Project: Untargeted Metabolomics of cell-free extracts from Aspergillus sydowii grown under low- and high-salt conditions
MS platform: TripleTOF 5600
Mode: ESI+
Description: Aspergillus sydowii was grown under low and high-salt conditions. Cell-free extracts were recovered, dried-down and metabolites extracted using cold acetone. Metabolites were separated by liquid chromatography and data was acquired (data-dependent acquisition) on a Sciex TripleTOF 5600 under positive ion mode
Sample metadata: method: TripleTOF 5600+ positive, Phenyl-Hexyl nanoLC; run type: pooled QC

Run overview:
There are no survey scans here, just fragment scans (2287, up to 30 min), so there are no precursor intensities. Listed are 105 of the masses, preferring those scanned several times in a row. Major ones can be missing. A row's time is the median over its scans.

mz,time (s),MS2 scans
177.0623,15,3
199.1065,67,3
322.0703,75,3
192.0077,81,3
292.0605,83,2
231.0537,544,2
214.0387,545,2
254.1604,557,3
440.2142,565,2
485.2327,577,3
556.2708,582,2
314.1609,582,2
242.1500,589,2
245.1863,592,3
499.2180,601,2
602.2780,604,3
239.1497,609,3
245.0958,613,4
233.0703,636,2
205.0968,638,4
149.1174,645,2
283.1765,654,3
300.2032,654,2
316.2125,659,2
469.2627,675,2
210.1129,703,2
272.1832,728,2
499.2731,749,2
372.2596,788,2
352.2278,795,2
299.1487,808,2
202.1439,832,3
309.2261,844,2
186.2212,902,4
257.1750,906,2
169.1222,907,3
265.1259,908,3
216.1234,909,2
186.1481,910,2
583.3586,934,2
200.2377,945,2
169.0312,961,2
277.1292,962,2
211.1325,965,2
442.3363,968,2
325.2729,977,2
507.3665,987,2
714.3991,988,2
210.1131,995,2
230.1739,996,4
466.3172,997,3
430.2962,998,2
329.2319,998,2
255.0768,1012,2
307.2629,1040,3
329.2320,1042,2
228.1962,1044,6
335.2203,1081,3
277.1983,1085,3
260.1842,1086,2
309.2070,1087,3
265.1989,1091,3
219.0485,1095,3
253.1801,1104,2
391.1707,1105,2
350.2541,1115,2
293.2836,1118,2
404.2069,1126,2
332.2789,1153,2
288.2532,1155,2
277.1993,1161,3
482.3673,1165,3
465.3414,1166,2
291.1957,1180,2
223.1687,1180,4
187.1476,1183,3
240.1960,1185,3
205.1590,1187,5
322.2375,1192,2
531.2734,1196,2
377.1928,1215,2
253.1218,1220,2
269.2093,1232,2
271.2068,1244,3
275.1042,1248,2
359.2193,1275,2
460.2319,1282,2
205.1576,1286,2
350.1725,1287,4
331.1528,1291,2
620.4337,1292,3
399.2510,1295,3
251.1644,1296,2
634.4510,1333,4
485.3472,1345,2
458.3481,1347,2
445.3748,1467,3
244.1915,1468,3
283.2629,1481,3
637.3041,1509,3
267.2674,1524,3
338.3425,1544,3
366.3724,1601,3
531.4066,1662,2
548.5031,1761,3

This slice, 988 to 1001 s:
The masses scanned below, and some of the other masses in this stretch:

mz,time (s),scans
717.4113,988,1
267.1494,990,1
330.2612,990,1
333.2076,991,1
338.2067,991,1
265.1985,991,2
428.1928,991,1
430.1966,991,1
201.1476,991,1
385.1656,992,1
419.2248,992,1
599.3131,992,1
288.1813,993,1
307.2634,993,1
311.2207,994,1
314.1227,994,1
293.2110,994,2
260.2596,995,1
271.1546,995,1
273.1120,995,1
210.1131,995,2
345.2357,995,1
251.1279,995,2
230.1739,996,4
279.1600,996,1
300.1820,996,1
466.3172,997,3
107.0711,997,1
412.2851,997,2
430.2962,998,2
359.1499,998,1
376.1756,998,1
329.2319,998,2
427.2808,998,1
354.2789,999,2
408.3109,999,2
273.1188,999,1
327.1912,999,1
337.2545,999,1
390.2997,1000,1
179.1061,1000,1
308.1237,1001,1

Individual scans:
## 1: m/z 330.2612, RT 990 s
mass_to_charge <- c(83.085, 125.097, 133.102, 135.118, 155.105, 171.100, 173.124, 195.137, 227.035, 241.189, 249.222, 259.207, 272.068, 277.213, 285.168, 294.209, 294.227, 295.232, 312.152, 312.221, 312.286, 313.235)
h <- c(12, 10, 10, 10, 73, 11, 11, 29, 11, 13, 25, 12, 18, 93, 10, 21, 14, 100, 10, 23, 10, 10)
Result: Ion formula probably C18H36NO4+. Much of the strong signal is not assigned to this ion.

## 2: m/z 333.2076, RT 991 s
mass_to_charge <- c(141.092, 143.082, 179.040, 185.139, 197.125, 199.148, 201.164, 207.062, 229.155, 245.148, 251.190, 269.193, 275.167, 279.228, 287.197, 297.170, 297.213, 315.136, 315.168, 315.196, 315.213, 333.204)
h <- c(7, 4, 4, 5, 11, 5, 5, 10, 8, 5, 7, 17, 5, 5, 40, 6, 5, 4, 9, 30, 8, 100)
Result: Ion formula probably C20H29O4+.

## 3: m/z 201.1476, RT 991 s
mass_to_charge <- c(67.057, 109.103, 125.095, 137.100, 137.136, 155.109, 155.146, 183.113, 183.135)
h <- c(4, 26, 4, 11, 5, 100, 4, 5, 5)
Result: Ion formula probably C11H21O3+. A better scan would help confirm this.
Peak assignments:
  155.109 = C9H15O2+ loss of C2H6O
  125.095 = C8H13O+ loss of C3H8O2
  109.103 = C8H13+ loss of C3H8O3
Candidates for C11H20O3 [M+H]+, with the chance of each:
  9-acetyl pelargonic acid, CC(=O)CCCCCCCCC(=O)O, p=13%
  other, p=87%

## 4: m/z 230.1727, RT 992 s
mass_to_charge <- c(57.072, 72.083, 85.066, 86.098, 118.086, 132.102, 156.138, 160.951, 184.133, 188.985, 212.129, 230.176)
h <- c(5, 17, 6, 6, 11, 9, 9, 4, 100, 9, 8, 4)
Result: Likely formula C12H23NO3 ([M+H]+, ion C12H24NO3+).
Peak assignments:
  230.176 = precursor
  184.133 = C10H18NO2+ loss of C2H6O
  156.138 = C9H18NO+ loss of C3H6O2
  132.102 = C6H14NO2+ loss of C6H10O
  118.086 = C5H12NO2+
  86.098 = C5H12N+
  85.066 = C5H9O+

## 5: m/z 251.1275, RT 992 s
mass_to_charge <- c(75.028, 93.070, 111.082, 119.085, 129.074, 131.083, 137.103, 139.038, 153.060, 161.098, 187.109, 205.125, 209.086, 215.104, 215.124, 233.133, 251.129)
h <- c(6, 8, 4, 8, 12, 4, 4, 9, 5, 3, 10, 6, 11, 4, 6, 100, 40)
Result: Composition C14H19O4+; not identified further. A better scan would help confirm this. Much of the strong signal is not assigned to this ion.

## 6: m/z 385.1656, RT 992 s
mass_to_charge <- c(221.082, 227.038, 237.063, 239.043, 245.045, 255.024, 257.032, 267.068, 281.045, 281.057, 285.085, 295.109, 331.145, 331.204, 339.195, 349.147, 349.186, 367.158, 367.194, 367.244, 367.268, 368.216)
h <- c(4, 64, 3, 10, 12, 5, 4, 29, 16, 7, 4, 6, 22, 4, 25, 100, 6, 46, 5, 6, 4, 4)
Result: Ranked ion formulas (unconfirmed): C23H21N4O2+, score 0.42. Precursor loses H2O to 367.158, 2 H2O to 349.147.

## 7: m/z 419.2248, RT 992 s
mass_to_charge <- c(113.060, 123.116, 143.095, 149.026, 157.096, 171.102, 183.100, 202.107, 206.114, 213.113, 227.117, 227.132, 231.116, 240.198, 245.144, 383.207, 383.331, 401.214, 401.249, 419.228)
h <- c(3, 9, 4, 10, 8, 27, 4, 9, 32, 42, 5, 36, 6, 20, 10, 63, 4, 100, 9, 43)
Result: Precursor loses H2O to 401.214, 2 H2O to 383.207.

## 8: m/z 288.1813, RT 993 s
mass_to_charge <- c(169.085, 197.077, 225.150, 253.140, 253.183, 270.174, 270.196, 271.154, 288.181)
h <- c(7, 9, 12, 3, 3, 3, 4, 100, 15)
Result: Ion formula probably C14H26NO5+. Another ion of the same compound would help confirm this.
Peak assignments:
  288.181 = precursor
  271.154 = C14H23O5+ loss of NH3
  225.150 = C13H21O3+ loss of CH5NO2

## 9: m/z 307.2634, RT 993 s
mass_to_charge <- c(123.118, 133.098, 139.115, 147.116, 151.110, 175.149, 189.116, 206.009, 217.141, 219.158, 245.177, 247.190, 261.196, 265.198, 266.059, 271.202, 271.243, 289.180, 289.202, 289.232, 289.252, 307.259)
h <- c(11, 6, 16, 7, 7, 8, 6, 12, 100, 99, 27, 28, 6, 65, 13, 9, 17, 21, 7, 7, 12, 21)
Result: Likely formula C20H34O2 ([M+H]+, ion C20H35O2+). Much of the strong signal is not assigned to this ion.

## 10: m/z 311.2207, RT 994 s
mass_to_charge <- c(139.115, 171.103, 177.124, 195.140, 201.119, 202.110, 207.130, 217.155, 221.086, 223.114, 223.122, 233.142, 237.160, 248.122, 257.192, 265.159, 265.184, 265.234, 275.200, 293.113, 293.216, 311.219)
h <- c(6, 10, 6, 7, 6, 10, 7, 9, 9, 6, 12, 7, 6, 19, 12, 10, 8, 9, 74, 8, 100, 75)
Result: Precursor loses 2 H2O to 275.200, 3 H2O to 257.192.

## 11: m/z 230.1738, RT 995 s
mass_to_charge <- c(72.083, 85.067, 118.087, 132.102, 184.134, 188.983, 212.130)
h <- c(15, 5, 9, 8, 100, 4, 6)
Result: Likely formula C12H23NO3 ([M+H]+, ion C12H24NO3+). Likely class: Carboxylic acids and derivatives.
Peak assignments:
  184.134 = C10H18NO2+ loss of C2H6O
  132.102 = C6H14NO2+ loss of C6H10O
  118.087 = C5H12NO2+

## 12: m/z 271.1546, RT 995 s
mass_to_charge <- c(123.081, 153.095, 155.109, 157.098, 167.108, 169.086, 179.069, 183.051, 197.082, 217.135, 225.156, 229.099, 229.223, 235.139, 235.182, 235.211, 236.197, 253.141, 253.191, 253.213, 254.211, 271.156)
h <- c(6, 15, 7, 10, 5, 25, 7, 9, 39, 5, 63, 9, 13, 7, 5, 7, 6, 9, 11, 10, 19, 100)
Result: Composition C14H23O5+; not identified further. A better scan would help confirm this.

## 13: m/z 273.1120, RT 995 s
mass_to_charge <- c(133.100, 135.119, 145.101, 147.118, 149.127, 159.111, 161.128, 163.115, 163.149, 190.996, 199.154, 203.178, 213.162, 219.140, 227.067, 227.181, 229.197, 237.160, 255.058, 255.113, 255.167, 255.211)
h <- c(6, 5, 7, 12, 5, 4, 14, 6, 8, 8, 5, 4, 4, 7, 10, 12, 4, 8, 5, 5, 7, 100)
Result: By mass alone: 147.118 C11H15+.

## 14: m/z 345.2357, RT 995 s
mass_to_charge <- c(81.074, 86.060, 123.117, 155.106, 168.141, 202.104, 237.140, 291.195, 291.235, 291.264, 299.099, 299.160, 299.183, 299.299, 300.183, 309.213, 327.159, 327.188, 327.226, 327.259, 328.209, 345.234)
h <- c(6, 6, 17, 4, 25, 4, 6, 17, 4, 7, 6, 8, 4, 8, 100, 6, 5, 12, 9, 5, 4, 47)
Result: Ranked ion formulas (unconfirmed): C17H33N2O5+, score 0.60. The first would be C17H32N2O5 as [M+H]+. If C17H33N2O5+: fragments: 327.226 C17H31N2O4+, 300.183 C15H26NO5+, 291.195 C13H27N2O5+, 168.141 C10H18NO+, 155.106 C9H15O2+, 123.117 C9H15+, 86.060 C4H8NO+.

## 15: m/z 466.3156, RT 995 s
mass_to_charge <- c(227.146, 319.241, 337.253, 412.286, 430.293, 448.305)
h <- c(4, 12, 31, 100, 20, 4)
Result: C26H43NO6, seen as [M+H]+. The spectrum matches glycocholic acid, CC(CCC(=O)NCC(=O)O)C1CCC2C3C(O)CC4CC(O)CCC4(C)C3CC(O)C12C (MSI level 2). Compound class: Lipids and lipid-like molecules > Steroids and steroid derivatives.
Peak assignments:
  448.305 = C26H42NO5+ loss of H2O
  430.293 = C26H40NO4+ loss of 2 H2O
  412.286 = C26H38NO3+ loss of 3 H2O
  337.253 = C24H33O+
  319.241 = C24H31+
  227.146 = C16H19O+

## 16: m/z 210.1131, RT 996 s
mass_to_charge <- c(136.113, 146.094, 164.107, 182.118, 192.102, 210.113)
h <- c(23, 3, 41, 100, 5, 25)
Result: Likely formula C11H15NO3 ([M+H]+, ion C11H16NO3+).
Peak assignments:
  210.113 = precursor
  192.102 = C11H14NO2+ loss of H2O
  182.118 = C10H16NO2+ loss of CO
  164.107 = C10H14NO+ loss of CH2O2
  136.113 = C9H14N+ loss of C2H2O3

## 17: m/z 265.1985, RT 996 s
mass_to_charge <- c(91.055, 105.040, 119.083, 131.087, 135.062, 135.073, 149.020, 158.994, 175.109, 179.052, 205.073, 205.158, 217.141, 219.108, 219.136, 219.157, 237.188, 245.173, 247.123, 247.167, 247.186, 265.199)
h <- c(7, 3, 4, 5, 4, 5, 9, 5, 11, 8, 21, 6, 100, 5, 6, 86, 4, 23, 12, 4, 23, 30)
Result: Precursor loses C2H6O to 219.157. By mass alone: 91.055 C7H7+.

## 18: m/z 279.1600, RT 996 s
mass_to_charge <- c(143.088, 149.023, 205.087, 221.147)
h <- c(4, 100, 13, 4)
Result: Tentatively Dibutyl phthalate, CCCCOC(=O)c1ccccc1C(=O)OCCCC or a related isomer (C16H22O4, [M+H]+). Likely class: Benzene and substituted derivatives.
Peak assignments:
  205.087 = C12H13O3+ loss of C4H10O
  149.023 = C8H5O3+

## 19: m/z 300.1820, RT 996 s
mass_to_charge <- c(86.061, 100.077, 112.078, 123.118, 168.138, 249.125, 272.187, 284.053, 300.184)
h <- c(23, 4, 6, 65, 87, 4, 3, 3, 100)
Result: Ranked ion formulas (unconfirmed): C15H26NO5+, score 0.33. Precursor loses C5H8O4 to 168.138. By mass alone: 123.118 C9H15+, 86.061 C4H8NO+.

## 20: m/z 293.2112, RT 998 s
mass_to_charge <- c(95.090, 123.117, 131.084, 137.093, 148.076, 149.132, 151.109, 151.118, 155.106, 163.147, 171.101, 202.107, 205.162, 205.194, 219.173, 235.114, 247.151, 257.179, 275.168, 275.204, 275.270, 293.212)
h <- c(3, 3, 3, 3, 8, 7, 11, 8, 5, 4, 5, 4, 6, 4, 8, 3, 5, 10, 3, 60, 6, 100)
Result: Ion formula probably C18H29O3+.
Peak assignments:
  293.212 = precursor
  275.204 = C18H27O2+ loss of H2O
  219.173 = C15H23O+ loss of C3H6O2
  171.101 = C9H15O3+
  163.147 = C12H19+
  155.106 = C9H15O2+
  149.132 = C11H17+
  123.117 = C9H15+

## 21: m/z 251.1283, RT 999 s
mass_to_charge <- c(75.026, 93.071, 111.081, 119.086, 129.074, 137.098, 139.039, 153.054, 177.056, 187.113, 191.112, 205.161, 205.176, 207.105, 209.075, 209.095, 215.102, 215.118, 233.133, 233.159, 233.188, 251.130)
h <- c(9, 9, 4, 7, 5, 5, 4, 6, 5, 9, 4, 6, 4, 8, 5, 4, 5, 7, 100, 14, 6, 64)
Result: Composition C14H19O4+; not identified further. A better scan would help confirm this. Much of the strong signal is not assigned to this ion.

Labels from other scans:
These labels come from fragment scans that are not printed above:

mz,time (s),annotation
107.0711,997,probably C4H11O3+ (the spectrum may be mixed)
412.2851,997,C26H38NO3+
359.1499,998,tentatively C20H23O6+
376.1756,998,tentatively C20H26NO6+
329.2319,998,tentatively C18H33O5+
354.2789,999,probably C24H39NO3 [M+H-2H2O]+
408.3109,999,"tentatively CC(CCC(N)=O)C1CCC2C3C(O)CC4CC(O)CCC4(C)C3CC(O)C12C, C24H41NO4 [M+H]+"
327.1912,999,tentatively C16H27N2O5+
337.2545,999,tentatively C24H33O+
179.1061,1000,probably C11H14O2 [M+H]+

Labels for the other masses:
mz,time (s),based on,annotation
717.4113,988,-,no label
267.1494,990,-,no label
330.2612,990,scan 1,tentatively C18H36NO4+ (the spectrum may be mixed)
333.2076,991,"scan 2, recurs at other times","tentatively C20H29O4+ (perhaps background, or a peak's tail)"
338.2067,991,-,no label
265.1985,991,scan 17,no label
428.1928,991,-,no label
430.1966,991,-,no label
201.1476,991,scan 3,tentatively C11H21O3+
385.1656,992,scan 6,no label
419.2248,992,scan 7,no label
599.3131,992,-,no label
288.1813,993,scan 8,tentatively C14H26NO5+
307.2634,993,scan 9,probably C20H34O2 [M+H]+ (the spectrum may be mixed)
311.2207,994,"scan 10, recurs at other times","no label (perhaps background, or a peak's tail)"
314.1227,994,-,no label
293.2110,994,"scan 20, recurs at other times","tentatively C18H29O3+ (perhaps background, or a peak's tail)"
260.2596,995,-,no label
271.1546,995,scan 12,probably C14H23O5+
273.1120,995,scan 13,no label
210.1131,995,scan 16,probably C11H15NO3 [M+H]+
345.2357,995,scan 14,no label
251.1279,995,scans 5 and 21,probably C14H19O4+ (the spectrum may be mixed)
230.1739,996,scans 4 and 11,probably C12H23NO3 [M+H]+
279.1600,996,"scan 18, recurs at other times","tentatively Dibutyl phthalate or an isomer, C16H22O4 [M+H]+, usually a lab contaminant (perhaps background, or a peak's tail)"
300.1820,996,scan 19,no label
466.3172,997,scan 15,"putatively glycocholic acid, C26H43NO6 [M+H]+"
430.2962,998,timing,probably [M+H-2H2O]+ of the molecule that gives 466.3172 (putatively glycocholic acid)
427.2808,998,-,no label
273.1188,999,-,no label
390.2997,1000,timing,probably [M+H-H2O]+ of the molecule that gives 408.3109 (C24H41NO4)
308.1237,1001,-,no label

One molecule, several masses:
- At 997 s, 2 masses probably come from one molecule, putatively glycocholic acid (C26H43NO6): 466.3172 [M+H]+ and 430.2962 [M+H-2H2O]+.
- At 999 s, 2 masses probably come from one molecule, tentatively CC(CCC(N)=O)C1CCC2C3C(O)CC4CC(O)CCC4(C)C3CC(O)C12C (C24H41NO4): 408.3109 [M+H]+ and 390.2997 [M+H-H2O]+.